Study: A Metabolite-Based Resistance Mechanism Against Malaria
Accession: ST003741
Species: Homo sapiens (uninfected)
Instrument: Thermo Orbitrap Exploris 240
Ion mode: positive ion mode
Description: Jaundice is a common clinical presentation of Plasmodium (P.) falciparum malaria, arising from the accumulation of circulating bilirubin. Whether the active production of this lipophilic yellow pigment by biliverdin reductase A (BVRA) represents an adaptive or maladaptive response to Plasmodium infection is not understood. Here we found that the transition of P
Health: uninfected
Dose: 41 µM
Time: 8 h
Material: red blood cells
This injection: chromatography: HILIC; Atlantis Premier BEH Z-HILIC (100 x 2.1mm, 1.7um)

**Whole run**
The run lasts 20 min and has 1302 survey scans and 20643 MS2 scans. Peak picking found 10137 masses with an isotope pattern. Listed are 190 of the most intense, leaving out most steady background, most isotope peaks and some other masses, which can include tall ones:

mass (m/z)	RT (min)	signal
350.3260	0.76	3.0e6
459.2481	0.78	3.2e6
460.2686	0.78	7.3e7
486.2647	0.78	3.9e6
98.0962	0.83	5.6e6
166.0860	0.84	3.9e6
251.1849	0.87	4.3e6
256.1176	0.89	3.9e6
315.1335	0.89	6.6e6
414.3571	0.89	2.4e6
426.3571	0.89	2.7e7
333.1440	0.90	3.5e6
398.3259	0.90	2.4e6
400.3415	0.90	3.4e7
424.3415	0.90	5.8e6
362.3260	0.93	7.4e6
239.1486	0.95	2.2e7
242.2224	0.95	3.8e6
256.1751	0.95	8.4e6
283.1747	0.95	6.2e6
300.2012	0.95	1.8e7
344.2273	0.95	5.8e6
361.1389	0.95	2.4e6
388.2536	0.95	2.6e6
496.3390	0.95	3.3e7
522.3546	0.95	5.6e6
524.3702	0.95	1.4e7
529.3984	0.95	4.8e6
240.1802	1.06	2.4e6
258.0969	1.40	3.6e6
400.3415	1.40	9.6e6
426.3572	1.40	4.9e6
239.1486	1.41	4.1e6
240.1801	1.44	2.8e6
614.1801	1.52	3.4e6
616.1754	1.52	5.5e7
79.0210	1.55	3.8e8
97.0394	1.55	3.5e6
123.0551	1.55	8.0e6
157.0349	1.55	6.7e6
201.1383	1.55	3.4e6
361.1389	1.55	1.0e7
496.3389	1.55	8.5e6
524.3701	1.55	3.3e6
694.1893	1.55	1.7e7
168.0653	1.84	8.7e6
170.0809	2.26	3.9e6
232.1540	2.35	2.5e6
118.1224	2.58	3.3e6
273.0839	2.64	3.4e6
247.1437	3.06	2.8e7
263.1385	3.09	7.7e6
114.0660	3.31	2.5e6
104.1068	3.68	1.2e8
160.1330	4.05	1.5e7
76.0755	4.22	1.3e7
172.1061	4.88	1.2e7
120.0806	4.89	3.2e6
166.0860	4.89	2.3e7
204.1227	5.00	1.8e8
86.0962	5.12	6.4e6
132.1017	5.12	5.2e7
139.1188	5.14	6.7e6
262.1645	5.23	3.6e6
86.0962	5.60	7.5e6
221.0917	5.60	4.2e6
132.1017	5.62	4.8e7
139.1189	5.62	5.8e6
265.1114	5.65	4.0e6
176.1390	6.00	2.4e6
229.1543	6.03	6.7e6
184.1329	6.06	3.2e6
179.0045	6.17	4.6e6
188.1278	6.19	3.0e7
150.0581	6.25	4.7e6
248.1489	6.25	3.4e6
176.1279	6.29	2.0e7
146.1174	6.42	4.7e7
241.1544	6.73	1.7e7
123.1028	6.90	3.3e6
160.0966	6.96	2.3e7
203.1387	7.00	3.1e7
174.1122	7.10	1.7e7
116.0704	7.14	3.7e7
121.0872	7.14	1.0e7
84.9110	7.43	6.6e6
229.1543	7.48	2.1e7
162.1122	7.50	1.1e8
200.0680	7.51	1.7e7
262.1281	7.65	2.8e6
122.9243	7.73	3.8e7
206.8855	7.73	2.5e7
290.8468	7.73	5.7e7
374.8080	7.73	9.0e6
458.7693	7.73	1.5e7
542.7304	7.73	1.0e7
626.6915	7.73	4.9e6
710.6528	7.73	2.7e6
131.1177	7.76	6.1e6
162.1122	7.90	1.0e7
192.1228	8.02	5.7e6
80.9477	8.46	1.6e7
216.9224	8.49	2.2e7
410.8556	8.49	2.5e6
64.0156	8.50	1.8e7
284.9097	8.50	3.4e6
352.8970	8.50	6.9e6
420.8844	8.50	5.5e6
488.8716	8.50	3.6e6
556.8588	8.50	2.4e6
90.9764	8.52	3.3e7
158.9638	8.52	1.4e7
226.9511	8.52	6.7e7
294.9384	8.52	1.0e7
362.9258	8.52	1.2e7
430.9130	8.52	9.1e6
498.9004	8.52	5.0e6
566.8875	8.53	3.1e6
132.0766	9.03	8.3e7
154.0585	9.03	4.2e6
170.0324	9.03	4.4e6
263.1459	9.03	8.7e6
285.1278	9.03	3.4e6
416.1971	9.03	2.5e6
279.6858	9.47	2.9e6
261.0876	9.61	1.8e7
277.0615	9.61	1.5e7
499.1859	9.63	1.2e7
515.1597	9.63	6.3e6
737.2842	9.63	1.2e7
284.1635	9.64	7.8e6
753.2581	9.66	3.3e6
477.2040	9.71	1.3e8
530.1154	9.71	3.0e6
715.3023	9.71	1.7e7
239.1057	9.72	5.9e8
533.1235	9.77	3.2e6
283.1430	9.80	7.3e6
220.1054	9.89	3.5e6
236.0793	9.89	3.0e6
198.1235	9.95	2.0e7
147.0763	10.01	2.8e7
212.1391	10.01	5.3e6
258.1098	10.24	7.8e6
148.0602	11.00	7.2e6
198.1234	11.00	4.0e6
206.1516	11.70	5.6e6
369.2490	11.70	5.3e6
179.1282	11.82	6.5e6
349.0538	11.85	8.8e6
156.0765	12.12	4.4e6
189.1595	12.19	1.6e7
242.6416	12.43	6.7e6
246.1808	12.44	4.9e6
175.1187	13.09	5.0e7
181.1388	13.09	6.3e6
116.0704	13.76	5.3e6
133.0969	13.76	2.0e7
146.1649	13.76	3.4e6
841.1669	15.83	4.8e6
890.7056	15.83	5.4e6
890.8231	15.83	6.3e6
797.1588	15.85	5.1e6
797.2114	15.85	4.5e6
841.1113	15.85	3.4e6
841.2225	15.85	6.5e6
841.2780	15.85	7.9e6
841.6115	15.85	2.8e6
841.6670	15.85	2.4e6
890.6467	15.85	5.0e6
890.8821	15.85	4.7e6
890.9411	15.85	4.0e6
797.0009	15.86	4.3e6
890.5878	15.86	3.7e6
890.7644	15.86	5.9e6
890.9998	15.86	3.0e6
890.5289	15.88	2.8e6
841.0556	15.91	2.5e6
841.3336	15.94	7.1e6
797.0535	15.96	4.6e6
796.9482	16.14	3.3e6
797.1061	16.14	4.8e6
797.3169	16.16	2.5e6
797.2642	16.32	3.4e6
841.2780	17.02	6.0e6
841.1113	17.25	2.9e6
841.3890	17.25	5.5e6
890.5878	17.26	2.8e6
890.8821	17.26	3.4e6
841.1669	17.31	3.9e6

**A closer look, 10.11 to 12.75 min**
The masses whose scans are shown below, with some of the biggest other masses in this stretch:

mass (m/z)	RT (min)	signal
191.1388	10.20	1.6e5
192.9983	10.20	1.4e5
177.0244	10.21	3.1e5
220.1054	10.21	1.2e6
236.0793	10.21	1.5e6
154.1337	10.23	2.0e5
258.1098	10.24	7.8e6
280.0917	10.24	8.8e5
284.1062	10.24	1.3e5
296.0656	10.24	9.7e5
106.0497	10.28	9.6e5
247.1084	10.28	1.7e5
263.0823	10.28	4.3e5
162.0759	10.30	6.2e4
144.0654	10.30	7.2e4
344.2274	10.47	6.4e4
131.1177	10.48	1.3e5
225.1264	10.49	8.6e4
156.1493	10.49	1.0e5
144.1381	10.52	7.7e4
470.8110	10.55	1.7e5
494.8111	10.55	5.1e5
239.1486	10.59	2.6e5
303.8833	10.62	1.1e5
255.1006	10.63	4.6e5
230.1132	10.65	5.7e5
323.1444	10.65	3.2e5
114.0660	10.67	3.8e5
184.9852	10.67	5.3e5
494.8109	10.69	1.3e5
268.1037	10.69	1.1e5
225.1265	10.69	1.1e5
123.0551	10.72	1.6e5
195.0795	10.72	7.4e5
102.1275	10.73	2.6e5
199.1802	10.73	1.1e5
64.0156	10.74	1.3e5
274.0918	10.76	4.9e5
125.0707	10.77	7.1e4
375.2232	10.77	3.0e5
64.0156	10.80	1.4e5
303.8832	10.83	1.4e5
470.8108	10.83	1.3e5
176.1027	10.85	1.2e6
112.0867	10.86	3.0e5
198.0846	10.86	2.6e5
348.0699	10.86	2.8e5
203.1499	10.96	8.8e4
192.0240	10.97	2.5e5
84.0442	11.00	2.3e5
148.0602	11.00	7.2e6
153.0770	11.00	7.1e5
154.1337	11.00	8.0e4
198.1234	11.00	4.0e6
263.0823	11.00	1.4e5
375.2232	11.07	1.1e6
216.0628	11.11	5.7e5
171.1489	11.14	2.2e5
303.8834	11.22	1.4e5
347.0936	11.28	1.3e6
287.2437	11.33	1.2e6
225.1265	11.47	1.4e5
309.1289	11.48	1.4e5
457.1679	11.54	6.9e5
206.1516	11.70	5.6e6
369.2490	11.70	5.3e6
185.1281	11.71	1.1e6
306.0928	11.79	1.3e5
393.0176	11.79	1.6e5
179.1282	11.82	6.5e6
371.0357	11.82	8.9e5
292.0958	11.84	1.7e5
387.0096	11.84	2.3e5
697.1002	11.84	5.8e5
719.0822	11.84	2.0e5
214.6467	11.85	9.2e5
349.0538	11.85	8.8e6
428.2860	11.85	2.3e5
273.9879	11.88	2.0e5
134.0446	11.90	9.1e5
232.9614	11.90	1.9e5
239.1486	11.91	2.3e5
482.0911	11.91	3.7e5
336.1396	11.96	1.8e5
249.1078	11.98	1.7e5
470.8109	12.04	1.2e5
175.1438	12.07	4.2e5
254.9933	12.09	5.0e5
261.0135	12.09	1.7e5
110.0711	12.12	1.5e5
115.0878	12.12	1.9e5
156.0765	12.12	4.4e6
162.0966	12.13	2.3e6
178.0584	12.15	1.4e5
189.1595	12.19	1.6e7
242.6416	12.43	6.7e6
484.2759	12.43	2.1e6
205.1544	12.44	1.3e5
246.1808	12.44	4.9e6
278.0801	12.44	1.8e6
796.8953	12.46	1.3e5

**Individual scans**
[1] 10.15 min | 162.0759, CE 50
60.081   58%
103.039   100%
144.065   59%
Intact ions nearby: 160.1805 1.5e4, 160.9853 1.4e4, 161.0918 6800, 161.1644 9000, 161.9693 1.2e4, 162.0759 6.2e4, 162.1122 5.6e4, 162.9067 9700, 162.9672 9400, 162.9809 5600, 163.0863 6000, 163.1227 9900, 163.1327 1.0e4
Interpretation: C6H12NO4+; most likely C6H11NO4 as [M+H]+. No structure assigned. The spectrum may be mixed.
Annotated peaks: 60.081 C3H10N+; 103.039 C4H7O3+ (C2H5NO lost); 144.065 C6H10NO3+ (H2O lost)

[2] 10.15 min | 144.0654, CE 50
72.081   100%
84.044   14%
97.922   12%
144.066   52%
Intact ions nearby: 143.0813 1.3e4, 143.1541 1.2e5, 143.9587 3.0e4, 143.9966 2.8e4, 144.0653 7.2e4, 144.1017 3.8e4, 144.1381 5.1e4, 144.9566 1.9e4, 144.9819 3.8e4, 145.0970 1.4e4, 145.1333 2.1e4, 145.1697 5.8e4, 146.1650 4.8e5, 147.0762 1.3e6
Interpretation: C6H10NO3+; most likely C6H9NO3 as [M+H]+. No structure assigned. The spectrum may be mixed.
Ranked candidates for C6H9NO3 [M+H]+: Trimethadione, CN1C(=O)OC(C)(C)C1=O (41%); 3-amino-3,4-dimethyloxolane-2,5-dione, CC1C(=O)OC(=O)C1(C)N (3%); none of these (56%)
Annotated peaks: 72.081 C4H10N+ (C2O3 lost); 84.044 C4H6NO+ (C2H4O2 lost); 144.066 C6H10NO3+ precursor

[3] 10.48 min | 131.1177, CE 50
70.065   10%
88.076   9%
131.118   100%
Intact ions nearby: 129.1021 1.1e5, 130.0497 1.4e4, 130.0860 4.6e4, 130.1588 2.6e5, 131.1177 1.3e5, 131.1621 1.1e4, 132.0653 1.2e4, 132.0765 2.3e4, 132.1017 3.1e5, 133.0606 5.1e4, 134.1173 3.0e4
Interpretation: C6H15N2O+; most likely C6H14N2O as [M+H]+. No structure assigned. This scan alone may not settle the call.
Ranked candidates for C6H14N2O [M+H]+: 1-Piperazineethanol, OCCN1CCNCC1 (23%); none of these (77%)
Annotated peaks: 70.065 C4H8N+ (C2H7NO lost); 88.076 C4H10NO+ (C2H5N lost); 131.118 C6H15N2O+ precursor

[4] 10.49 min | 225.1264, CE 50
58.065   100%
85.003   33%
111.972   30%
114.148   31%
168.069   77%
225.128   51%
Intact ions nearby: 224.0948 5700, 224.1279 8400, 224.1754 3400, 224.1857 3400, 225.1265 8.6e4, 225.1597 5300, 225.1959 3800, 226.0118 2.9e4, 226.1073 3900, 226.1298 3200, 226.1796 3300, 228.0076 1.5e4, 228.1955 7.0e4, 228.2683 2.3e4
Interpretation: Tentative composition C8H21N2O3S+.
Annotated peaks: 58.065 C3H8N+; 168.069 C5H14NO3S+ (C3H7N lost); 225.128 C8H21N2O3S+ precursor

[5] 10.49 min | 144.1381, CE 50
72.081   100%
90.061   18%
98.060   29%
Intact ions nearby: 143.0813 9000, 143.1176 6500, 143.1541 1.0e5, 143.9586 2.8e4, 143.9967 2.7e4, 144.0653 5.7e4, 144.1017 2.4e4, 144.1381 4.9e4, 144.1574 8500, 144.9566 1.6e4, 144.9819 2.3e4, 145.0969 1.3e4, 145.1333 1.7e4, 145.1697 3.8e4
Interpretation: C8H18NO+; most likely C8H17NO as [M+H]+. No structure assigned. The spectrum may be mixed.
Annotated peaks: 72.081 C4H10N+ (C4H8O lost)

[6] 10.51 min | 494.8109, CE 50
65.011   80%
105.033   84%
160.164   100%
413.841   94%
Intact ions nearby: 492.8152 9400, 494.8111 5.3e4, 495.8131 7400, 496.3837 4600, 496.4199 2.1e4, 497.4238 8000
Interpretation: Reads as inorganic or metal-containing ion. This scan alone may not settle the call.

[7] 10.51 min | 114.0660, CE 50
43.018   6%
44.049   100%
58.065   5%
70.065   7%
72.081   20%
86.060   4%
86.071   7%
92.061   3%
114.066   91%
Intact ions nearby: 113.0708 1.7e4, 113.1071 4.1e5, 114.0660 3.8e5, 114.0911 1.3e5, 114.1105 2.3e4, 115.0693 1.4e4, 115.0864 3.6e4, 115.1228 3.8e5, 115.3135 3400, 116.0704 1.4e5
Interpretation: Likely Creatinine, CN1CC(=O)NC1=N (C4H7N3O, [M+H]+). Class: Carboxylic acids and derivatives.
Ranked candidates for C4H7N3O [M+H]+: Creatinine, CN1CC(=O)NC1=N (87%); none of these (13%)
Annotated peaks: 43.018 C2H3O+ (C2H5N3 lost); 44.049 C2H6N+ (C2H2N2O lost); 58.065 C3H8N+ (CN2O lost); 86.071 C3H8N3+ (CO lost); 114.066 C4H8N3O+ precursor

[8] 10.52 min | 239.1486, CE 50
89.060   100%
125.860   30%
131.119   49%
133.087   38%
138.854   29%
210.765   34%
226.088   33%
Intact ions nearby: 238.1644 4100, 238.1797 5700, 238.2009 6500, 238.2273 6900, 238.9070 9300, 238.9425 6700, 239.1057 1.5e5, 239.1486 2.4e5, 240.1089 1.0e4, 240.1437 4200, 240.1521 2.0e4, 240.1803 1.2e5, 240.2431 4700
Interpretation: Tentatively pentaethylene glycol, OCCOCCOCCOCCOCCO (C10H22O6, [M+H]+).

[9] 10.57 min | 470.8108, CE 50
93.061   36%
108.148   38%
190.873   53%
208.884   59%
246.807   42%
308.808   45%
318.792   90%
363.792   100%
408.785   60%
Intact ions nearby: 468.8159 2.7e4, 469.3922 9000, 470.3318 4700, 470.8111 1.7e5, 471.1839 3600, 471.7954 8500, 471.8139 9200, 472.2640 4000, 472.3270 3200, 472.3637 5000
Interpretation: Reads as inorganic or metal-containing ion.

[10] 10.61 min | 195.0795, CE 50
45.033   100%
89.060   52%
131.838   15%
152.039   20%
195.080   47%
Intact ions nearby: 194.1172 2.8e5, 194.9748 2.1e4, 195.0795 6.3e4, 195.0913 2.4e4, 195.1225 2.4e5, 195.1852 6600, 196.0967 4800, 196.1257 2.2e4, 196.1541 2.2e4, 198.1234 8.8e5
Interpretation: C6H15N2O3S+; most likely C6H14N2O3S as [M+H]+. No structure assigned. The spectrum may be mixed.
Ranked candidates for C6H14N2O3S [M+H]+: 2-piperazin-1-ylethanesulfonic acid, O=S(=O)(O)CCN1CCNCC1 (48%); none of these (52%)
Annotated peaks: 45.033 C2H5O+; 89.060 C4H9O2+; 195.080 C6H15N2O3S+ precursor

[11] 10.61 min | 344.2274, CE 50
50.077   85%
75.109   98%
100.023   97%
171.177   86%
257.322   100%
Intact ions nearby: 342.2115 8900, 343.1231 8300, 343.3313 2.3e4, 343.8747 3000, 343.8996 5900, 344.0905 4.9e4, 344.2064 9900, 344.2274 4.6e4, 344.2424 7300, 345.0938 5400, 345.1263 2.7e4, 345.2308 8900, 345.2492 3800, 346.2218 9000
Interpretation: Tentative composition C14H34NO8+. This scan alone may not settle the call. Some main peaks are unassigned, so the spectrum may be mixed. The spectrum may be mixed.

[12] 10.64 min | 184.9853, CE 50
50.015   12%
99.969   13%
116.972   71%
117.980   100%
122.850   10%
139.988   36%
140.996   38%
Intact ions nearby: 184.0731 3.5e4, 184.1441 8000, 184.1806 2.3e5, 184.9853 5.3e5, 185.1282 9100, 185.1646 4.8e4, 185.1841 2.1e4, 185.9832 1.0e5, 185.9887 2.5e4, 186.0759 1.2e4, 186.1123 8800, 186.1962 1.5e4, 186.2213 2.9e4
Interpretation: Reads as inorganic or metal-containing ion.

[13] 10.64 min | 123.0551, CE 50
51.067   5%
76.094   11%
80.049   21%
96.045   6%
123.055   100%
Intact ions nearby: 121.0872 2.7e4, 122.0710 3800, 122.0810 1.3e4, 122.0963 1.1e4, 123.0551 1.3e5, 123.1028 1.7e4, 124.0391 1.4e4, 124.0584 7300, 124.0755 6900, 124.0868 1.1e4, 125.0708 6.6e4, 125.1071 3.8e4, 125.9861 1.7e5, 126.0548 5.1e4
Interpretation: Tentatively Isonicotinamide, NC(=O)c1ccncc1 or a related isomer (C6H6N2O, [M+H]+).
Annotated peaks: 80.049 C5H6N+ (HNCO lost); 96.045 C5H6NO+ (HCN lost); 123.055 C6H7N2O+ precursor

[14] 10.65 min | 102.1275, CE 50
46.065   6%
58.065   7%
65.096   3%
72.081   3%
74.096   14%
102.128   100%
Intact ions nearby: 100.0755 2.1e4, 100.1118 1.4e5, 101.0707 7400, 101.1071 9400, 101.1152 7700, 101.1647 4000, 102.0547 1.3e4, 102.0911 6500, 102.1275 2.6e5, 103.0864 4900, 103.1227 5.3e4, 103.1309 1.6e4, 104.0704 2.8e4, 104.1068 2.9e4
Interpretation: Likely Triethylamine, CCN(CC)CC (C6H15N, [M+H]+). Class: Organonitrogen compounds.
Ranked candidates for C6H15N [M+H]+: Triethylamine, CCN(CC)CC (70%); none of these (30%)
Annotated peaks: 46.065 C2H8N+ (C4H8 lost); 58.065 C3H8N+ (C3H8 lost); 72.081 C4H10N+ (C2H6 lost); 74.096 C4H12N+ (C2H4 lost); 102.128 C6H16N+ precursor

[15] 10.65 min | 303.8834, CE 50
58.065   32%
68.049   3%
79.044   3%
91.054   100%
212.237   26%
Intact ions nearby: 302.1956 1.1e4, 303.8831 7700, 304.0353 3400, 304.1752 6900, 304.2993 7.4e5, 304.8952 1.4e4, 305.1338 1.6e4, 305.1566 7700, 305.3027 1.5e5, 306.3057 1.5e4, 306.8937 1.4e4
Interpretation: Small ions: 91.054 C7H7+, 58.065 C3H8N+. Often a marker: 91.054 (benzyl or tropylium); isomers are possible. Formula: undetermined. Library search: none. The spectrum may be mixed.

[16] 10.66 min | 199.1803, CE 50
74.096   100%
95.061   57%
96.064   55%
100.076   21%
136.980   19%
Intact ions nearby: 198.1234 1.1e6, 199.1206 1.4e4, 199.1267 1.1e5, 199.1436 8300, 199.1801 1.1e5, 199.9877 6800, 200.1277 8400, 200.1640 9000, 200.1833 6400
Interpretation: C11H23N2O+; most likely C11H22N2O as [M+H]+. No structure assigned. The spectrum may be mixed.
Annotated peaks: 74.096 C4H12N+; 95.061 C5H7N2+; 100.076 C5H10NO+ (C6H13N lost)

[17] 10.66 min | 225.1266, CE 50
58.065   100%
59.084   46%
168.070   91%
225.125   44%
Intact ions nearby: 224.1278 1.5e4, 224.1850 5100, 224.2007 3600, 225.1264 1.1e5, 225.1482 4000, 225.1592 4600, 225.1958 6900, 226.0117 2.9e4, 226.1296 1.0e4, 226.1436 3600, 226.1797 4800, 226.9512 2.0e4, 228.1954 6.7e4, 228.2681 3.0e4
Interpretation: Ion formula C8H21N2O3S+; adduct and structure open. This scan alone may not settle the call.

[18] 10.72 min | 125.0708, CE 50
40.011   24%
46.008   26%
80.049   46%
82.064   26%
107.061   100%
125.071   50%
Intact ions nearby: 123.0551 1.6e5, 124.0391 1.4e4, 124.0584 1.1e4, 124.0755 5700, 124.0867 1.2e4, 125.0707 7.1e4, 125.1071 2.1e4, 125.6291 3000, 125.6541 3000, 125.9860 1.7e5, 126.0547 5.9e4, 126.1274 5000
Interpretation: C6H9N2O+; most likely C6H8N2O as [M+H]+. No structure assigned.
Ranked candidates for C6H8N2O [M+H]+: 2,4-diaminophenol, Nc1ccc(O)c(N)c1 (48%); 4,6-dimethyl-1H-pyrimidin-2-one, Cc1cc(C)[nH]c(=O)n1 (3%); none of these (49%)
Annotated peaks: 80.049 C5H6N+ (CH3NO lost); 82.064 C5H8N+ (HNCO lost); 107.061 C6H7N2+ (H2O lost); 125.071 C6H9N2O+ precursor

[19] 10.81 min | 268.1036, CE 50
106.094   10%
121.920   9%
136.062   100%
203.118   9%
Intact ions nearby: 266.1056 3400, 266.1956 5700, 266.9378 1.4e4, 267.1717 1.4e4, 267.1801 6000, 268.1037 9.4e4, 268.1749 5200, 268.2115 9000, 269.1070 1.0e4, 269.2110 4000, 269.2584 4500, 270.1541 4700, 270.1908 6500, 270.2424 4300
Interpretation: Ion formula C10H14N5O4+; adduct and structure open.
Ranked candidates for C10H13N5O4 [M+H]+: 2-(hydroxymethyl)-5-(2-imino-1H-purin-9-yl)oxolane-3,4-diol, N=c1nc2c(c[nH]1)ncn2C1OC(CO)C(O)C1O (17%); Adenosine, Nc1ncnc2c1ncn2C1OC(CO)C(O)C1O (6%); 2-(6-aminopurin-9-yl)oxane-3,4,5-triol, Nc1ncnc2c1ncn2C1OCC(O)C(O)C1O (5%); none of these (72%)
Annotated peaks: 136.062 C5H6N5+

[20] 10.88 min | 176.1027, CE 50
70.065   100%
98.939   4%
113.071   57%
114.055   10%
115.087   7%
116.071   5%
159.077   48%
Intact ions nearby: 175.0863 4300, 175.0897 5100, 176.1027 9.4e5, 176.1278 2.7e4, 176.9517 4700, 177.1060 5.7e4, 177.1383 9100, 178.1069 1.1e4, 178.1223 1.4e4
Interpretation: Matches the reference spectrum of Citrulline. Formula C6H13N3O3, ion [M+H]+, structure NC(=O)NCCCC(N)C(=O)O. Compound class: Carboxylic acids and derivatives.
Annotated peaks: 70.065 C4H8N+; 113.071 C5H9N2O+ (CH5NO2 lost); 114.055 C5H8NO2+ (CH6N2O lost); 115.087 C5H11N2O+ (CH3NO2 lost); 116.071 C5H10NO2+ (*CCCC(N)C(=O)O); 159.077 C6H11N2O3+ (NH3 lost)

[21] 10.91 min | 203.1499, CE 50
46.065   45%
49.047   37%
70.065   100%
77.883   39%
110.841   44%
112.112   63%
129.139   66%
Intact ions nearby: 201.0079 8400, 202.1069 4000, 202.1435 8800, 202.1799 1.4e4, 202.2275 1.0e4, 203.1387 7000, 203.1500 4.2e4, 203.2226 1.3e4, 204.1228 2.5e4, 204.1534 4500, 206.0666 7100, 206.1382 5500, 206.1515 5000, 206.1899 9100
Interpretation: Ion formula C8H19N4O2+; adduct and structure open.
Annotated peaks: 46.065 C2H8N+; 70.065 C4H8N+; 112.112 C7H14N+ (CH5N3O2 lost); 129.139 C7H17N2+ (CH2N2O2 lost)

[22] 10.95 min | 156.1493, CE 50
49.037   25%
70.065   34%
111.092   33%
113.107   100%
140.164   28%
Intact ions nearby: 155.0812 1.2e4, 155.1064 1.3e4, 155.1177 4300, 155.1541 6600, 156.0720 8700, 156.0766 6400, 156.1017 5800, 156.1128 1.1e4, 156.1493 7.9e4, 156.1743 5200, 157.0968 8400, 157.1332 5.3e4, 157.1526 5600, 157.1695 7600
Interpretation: C8H18N3+; most likely C8H17N3 as [M+H]+. No structure assigned.
Ranked candidates for C8H17N3 [M+H]+: 1-[2-(aziridin-1-yl)ethyl]piperazine, C1CN(CCN2CC2)CCN1 (28%); none of these (72%)
Annotated peaks: 70.065 C4H8N+ (C4H10N2 lost); 111.092 C6H11N2+ (C2H7N lost); 113.107 C6H13N2+ (C2H5N lost)

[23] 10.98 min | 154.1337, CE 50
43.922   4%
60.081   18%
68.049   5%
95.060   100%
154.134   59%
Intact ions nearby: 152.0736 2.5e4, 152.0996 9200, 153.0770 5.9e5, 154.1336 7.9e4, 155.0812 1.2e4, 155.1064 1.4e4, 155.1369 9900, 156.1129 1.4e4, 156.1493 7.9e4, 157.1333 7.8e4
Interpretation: Ion formula C8H16N3+; adduct and structure open. Possibly formed in the source.
Annotated peaks: 60.081 C3H10N+ (C5H6N2 lost); 68.049 C4H6N+ (C4H10N2 lost); 95.060 C5H7N2+ (C3H9N lost); 154.134 C8H16N3+ precursor

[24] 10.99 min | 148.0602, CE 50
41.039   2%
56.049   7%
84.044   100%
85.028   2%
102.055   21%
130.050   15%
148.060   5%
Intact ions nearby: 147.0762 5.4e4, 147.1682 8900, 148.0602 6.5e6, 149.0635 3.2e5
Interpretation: C5H9NO4, seen as [M+H]+. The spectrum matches glutamic acid, NC(CCC(=O)O)C(=O)O (MSI level 2). Belongs to Carboxylic acids and derivatives.
Annotated peaks: 56.049 C3H6N+ (C2H4O4 lost); 84.044 C4H6NO+ (CH2O2 + H2O lost); 85.028 C4H5O2+ (CH5NO2 lost); 102.055 C4H8NO2+ (CH2O2 lost); 130.050 C5H8NO3+ (H2O lost); 148.060 C5H10NO4+ precursor

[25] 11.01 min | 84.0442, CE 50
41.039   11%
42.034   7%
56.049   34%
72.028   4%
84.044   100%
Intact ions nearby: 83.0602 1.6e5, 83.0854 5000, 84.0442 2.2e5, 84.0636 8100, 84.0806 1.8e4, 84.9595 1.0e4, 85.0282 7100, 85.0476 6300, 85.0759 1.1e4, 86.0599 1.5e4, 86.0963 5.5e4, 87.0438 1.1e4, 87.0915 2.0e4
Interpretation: Appears at about the same time as scan 24, whose fragments include this mass, so it may be a piece formed before the scan. Without that clue: Ion formula C4H6NO+; adduct and structure open. Possibly formed in the source.
Annotated peaks: 41.039 C3H5+ (HNCO lost); 42.034 C2H4N+ (C2H2O lost); 56.049 C3H6N+ (CO lost); 84.044 C4H6NO+ precursor

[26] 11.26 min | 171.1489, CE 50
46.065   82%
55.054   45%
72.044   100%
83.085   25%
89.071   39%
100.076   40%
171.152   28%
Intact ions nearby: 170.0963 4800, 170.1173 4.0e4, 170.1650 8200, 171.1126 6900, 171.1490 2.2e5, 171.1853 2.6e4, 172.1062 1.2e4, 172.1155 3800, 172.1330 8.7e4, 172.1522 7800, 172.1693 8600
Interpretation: Ion formula C9H19N2O+; adduct and structure open. Class: Organic carbonic acids and derivatives.
Annotated peaks: 46.065 C2H8N+; 55.054 C4H7+; 72.044 C3H6NO+ (C6H13N lost); 83.085 C6H11+ (C3H8N2O lost); 89.071 C3H9N2O+ (C6H10 lost); 100.076 C5H10NO+ (C4H9N lost)

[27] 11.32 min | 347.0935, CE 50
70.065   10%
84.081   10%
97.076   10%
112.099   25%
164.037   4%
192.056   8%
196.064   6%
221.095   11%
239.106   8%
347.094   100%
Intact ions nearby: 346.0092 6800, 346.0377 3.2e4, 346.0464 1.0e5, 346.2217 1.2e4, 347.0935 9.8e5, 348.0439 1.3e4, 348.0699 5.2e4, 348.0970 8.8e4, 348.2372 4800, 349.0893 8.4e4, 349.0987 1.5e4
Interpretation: C10H23N2O7S2+; most likely C10H22N2O7S2 as [M+H]+. No structure assigned. Class: Diazinanes.
Ranked candidates for C10H22N2O7S2 [M+H]+: O=S(=O)(O)CCOCCN1CCN(CCS(=O)(=O)O)CC1 (in silico) (21%); O=S(=O)(O)CCOS(=O)(=O)CCN1CCN(CCO)CC1 (5%); none of these (74%)
Annotated peaks: 70.065 C4H8N+; 84.081 C5H10N+; 97.076 C5H9N2+; 164.037 C5H10NO3S+; 196.064 C6H14NO4S+; 221.095 C8H17N2O3S+; 239.106 C8H19N2O4S+; 347.094 C10H23N2O7S2+ precursor

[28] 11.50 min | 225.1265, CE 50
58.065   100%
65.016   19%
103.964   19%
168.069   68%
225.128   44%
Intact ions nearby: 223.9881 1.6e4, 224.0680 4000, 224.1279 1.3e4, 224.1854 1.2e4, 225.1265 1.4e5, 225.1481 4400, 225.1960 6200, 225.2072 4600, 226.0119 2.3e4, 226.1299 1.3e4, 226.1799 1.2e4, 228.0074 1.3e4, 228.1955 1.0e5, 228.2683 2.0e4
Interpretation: Ion formula C8H21N2O3S+; adduct and structure open.
Annotated peaks: 58.065 C3H8N+; 168.069 C5H14NO3S+ (C3H7N lost); 225.128 C8H21N2O3S+ precursor

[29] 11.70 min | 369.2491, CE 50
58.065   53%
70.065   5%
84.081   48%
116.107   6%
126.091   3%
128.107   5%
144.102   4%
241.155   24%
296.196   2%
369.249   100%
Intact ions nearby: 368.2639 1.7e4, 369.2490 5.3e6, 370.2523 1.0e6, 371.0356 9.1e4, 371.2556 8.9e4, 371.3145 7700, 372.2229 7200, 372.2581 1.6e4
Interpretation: Tentative composition C18H33N4O4+.
Annotated peaks: 58.065 C3H8N+; 70.065 C4H8N+; 84.081 C5H10N+; 116.107 C6H14NO+; 126.091 C7H12NO+; 128.107 C7H14NO+; 144.102 C7H14NO2+; 241.155 C12H21N2O3+; 369.249 C18H33N4O4+ precursor

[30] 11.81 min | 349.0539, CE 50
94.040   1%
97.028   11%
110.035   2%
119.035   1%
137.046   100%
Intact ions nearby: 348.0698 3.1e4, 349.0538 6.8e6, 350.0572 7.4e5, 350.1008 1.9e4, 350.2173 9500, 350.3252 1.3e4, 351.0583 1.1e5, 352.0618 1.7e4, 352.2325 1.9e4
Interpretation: Neutral formula C10H13N4O8P ([M+H]+); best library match Inosine-5'-monophosphate, SMILES O=P(O)(O)OCC1OC(n2cnc3c(O)ncnc32)C(O)C1O. A positional isomer or stereoisomer could give the same spectrum. (Purine nucleotides).
Annotated peaks: 94.040 C4H4N3+; 97.028 C5H5O2+; 110.035 C4H4N3O+; 119.035 C5H3N4+; 137.046 C5H5N4O+ (*n1cnc2c(O)ncnc21)

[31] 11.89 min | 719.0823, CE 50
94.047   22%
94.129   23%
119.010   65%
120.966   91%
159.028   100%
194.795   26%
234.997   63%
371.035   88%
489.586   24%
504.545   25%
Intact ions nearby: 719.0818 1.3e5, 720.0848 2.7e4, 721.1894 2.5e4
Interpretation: Appears at about the same time as scan 30, and the two masses fit one molecule, C10H13N4O8P, as [M+H]+ there and [2M+Na]+ here. So this ion is probably C20H26N8NaO16P2+.
Annotated peaks: 119.010 C5H4NaO2+

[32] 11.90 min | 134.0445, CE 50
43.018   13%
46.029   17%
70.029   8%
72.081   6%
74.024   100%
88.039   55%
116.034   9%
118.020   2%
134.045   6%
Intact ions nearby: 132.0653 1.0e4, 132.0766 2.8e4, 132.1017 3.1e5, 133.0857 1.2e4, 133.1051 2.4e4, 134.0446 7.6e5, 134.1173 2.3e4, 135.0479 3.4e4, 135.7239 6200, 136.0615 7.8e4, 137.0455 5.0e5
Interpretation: C4H7NO4, seen as [M+H]+. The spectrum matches Aspartic acid, NC(CC(=O)O)C(=O)O (MSI level 2). Class: Organic acids and derivatives / Carboxylic acids and derivatives.
Annotated peaks: 43.018 C2H3O+ (C2H5NO3 lost); 46.029 CH4NO+ (C3H4O3 lost); 70.029 C3H4NO+ (CH2O2 + H2O lost); 74.024 C2H4NO2+ (C2H4O2 lost); 88.039 C3H6NO2+ (CH2O2 lost); 116.034 C4H6NO3+ (H2O lost); 134.045 C4H8NO4+ precursor

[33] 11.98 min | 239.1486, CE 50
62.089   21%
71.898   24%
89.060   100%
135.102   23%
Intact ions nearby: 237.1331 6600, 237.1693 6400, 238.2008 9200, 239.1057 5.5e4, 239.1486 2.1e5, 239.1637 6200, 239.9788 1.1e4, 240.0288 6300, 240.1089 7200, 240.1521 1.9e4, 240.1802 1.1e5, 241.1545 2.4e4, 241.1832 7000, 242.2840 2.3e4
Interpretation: Ion formula C10H23O6+; adduct and structure open.
Ranked candidates for C10H22O6 [M+H]+: pentaethylene glycol, OCCOCCOCCOCCOCCO (48%); none of these (52%)
Annotated peaks: 89.060 C4H9O2+; 135.102 C6H15O3+

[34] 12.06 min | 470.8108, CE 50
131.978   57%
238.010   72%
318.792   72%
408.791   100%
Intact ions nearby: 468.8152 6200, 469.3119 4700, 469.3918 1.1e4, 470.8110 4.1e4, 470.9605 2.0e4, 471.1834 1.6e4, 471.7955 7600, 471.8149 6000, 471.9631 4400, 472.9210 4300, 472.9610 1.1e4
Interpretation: Reads as inorganic or metal-containing ion.

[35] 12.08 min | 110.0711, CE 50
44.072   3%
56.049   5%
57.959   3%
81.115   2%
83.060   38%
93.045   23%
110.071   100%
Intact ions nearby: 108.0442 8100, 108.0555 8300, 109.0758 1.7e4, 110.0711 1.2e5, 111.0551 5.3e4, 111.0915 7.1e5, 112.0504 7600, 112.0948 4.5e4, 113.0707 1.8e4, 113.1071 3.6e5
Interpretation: Ion formula C5H8N3+; adduct and structure open. Possibly formed in the source.
Annotated peaks: 56.049 C3H6N+ (C2H2N2 lost); 83.060 C4H7N2+ (HCN lost); 93.045 C5H5N2+ (NH3 lost); 110.071 C5H8N3+ precursor

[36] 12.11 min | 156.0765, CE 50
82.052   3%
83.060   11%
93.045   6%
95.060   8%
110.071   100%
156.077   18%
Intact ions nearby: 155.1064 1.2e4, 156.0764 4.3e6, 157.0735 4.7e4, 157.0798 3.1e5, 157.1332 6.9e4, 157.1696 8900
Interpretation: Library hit: histidine; C6H9N3O2; [M+H]+; NC(Cc1cnc[nH]1)C(=O)O. Belongs to Organic acids and derivatives > Carboxylic acids and derivatives.
Annotated peaks: 83.060 C4H7N2+ (*Cc1cnc[nH]1); 93.045 C5H5N2+ (CH5NO2 lost); 95.060 C5H7N2+ (CH3NO2 lost); 110.071 C5H8N3+ histidine immonium; 156.077 C6H10N3O2+ precursor

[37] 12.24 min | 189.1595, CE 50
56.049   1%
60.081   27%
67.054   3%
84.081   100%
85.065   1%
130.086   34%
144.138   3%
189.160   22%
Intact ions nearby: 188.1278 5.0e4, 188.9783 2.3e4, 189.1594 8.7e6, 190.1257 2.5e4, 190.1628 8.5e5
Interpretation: C9H20N2O2, seen as [M+H]+. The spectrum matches Nepsilon,nepsilon,nepsilon-trimethyllysine, C[N+](C)(C)CCCCC(N)C(=O)[O-] (MSI level 2). (Carboxylic acids and derivatives).
Annotated peaks: 56.049 C3H6N+; 60.081 C3H10N+ protonated trimethylamine; 67.054 C5H7+; 84.081 C5H10N+; 85.065 C5H9O+; 130.086 C6H12NO2+ (C3H9N lost); 144.138 C8H18NO+ (CH3NO lost); 189.160 C9H21N2O2+ precursor

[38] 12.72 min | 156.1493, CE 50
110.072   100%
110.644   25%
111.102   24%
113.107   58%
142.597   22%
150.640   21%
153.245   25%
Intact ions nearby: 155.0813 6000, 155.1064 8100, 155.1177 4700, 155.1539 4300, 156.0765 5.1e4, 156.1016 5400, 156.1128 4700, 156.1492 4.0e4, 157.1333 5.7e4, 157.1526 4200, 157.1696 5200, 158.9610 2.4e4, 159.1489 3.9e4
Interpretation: Ion formula C8H18N3+; adduct and structure open. This scan alone may not settle the call. Some main peaks are unassigned, so the spectrum may be mixed. The spectrum may be mixed.

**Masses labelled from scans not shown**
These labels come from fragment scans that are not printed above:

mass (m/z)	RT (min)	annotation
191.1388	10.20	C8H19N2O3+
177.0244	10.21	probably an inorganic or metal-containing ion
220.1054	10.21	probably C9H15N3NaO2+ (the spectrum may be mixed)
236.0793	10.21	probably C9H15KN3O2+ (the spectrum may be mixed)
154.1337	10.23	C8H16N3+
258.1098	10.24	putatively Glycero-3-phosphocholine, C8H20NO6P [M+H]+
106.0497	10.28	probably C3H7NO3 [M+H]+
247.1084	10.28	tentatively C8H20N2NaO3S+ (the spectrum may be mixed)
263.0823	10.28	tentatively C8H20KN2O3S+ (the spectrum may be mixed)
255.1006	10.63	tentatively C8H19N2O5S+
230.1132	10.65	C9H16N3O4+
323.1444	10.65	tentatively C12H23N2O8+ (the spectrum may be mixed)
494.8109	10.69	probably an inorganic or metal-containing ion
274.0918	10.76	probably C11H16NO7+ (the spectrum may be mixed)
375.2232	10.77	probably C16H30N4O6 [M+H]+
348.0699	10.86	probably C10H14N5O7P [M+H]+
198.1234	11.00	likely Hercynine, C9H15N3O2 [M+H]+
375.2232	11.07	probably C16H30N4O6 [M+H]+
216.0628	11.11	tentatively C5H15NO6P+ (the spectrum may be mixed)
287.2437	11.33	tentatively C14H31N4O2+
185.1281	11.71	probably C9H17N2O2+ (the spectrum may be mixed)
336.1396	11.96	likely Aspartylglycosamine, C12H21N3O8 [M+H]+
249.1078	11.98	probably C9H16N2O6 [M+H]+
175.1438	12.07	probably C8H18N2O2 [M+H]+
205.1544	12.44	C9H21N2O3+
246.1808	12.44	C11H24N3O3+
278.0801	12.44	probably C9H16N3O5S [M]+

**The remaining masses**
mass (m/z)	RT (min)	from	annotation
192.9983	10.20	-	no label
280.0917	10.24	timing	probably [M+Na]+ of the molecule that gives 258.1098 (putatively Glycero-3-phosphocholine)
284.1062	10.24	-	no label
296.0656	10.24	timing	probably [M+K]+ of the molecule that gives 258.1098 (putatively Glycero-3-phosphocholine)
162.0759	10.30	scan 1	probably C6H11NO4 [M+H]+ (the spectrum may be mixed)
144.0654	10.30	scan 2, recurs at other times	probably C6H9NO3 [M+H]+ (the spectrum may be mixed) (perhaps background, or a peak's tail)
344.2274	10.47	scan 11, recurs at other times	tentatively C14H34NO8+ (the spectrum may be mixed) (perhaps background, or a peak's tail)
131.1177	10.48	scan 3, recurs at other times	probably C6H14N2O [M+H]+ (perhaps background, or a peak's tail)
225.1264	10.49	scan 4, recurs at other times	tentatively C8H21N2O3S+ (perhaps background, or a peak's tail)
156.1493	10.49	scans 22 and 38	probably C8H17N3 [M+H]+
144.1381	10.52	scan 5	probably C8H17NO [M+H]+ (the spectrum may be mixed)
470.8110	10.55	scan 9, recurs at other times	probably an inorganic or metal-containing ion (perhaps background, or a peak's tail)
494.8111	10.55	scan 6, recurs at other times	probably an inorganic or metal-containing ion (perhaps background, or a peak's tail)
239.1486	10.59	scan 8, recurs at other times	tentatively pentaethylene glycol, C10H22O6 [M+H]+, usually a lab contaminant (perhaps background, or a peak's tail)
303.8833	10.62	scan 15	no label
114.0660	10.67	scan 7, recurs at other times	likely Creatinine, C4H7N3O [M+H]+ (perhaps background, or a peak's tail)
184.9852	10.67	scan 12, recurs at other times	probably an inorganic or metal-containing ion (perhaps background, or a peak's tail)
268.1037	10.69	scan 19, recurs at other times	C10H14N5O4+ (perhaps background, or a peak's tail)
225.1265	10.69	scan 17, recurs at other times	probably C8H21N2O3S+ (perhaps background, or a peak's tail)
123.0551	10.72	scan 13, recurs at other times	tentatively Isonicotinamide or an isomer, C6H6N2O [M+H]+ (perhaps background, or a peak's tail)
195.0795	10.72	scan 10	probably C6H14N2O3S [M+H]+ (the spectrum may be mixed)
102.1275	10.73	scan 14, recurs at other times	likely Triethylamine, C6H15N [M+H]+, usually a lab contaminant (perhaps background, or a peak's tail)
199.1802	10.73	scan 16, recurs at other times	probably C11H22N2O [M+H]+ (the spectrum may be mixed) (perhaps background, or a peak's tail)
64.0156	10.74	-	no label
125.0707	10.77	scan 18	probably C6H8N2O [M+H]+
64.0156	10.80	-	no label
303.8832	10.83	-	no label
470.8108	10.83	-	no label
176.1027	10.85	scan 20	putatively Citrulline, C6H13N3O3 [M+H]+
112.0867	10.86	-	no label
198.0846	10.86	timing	probably [M+Na]+ of the molecule that gives 176.1027 (putatively Citrulline)
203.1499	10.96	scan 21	C8H19N4O2+
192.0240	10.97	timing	probably [M+2Na-H]+ of the molecule that gives 148.0602 (putatively glutamic acid)
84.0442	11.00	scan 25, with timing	C4H6NO+, probably an in-source fragment of the molecule that gives 148.0602 (putatively glutamic acid)
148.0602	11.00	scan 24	putatively glutamic acid, C5H9NO4 [M+H]+
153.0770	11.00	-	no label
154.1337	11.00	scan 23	C8H16N3+
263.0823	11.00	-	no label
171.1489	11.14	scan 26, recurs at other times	C9H19N2O+ (perhaps background, or a peak's tail)
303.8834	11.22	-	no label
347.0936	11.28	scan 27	probably C10H22N2O7S2 [M+H]+
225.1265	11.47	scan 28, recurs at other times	C8H21N2O3S+ (perhaps background, or a peak's tail)
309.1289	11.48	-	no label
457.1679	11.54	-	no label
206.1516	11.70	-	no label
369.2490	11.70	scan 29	tentatively C18H33N4O4+
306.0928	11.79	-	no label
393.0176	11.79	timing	probably [M+2Na-H]+ of the molecule that gives 349.0538 (putatively Inosine-5'-monophosphate)
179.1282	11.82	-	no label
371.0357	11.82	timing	probably [M+Na]+ of the molecule that gives 349.0538 (putatively Inosine-5'-monophosphate)
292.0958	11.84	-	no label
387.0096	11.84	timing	probably [M+K]+ of the molecule that gives 349.0538 (putatively Inosine-5'-monophosphate)
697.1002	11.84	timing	probably [2M+H]+ of the molecule that gives 349.0538 (putatively Inosine-5'-monophosphate)
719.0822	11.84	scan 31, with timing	probably [2M+Na]+ of the molecule that gives 349.0538 (putatively Inosine-5'-monophosphate)
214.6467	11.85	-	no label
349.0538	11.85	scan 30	putatively Inosine-5'-monophosphate, C10H13N4O8P [M+H]+
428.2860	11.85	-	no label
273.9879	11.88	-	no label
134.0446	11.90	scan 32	putatively Aspartic acid, C4H7NO4 [M+H]+
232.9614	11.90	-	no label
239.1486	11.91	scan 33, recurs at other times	C10H23O6+ (perhaps background, or a peak's tail)
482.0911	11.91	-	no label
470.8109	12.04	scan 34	probably an inorganic or metal-containing ion
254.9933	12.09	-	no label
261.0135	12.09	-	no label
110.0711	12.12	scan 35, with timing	C5H8N3+, probably an in-source fragment of the molecule that gives 156.0765 (putatively histidine)
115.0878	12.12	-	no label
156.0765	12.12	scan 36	putatively histidine, C6H9N3O2 [M+H]+
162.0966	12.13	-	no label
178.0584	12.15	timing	probably [M+Na]+ of the molecule that gives 156.0765 (putatively histidine)
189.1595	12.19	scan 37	putatively Nepsilon,nepsilon,nepsilon-trimethyllysine, C9H20N2O2 [M+H]+
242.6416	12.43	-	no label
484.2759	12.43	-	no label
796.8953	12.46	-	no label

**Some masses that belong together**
- At 10.24 min, 3 masses probably come from one molecule, putatively Glycero-3-phosphocholine (C8H20NO6P): 258.1098 [M+H]+, 280.0917 [M+Na]+ and 296.0656 [M+K]+.
- At 10.85 min, 2 masses probably come from one molecule, putatively Citrulline (C6H13N3O3): 176.1027 [M+H]+ and 198.0846 [M+Na]+.
- At 11.00 min, 3 masses probably come from one molecule, putatively glutamic acid (C5H9NO4): 148.0602 [M+H]+, 192.0240 [M+2Na-H]+ and 84.0442 fragment.
- At 11.85 min, 6 masses probably come from one molecule, putatively Inosine-5'-monophosphate (C10H13N4O8P): 349.0538 [M+H]+, 371.0357 [M+Na]+, 387.0096 [M+K]+, 393.0176 [M+2Na-H]+, 697.1002 [2M+H]+ and 719.0822 [2M+Na]+.
- At 12.12 min, 3 masses probably come from one molecule, putatively histidine (C6H9N3O2): 156.0765 [M+H]+, 178.0584 [M+Na]+ and 110.0711 fragment.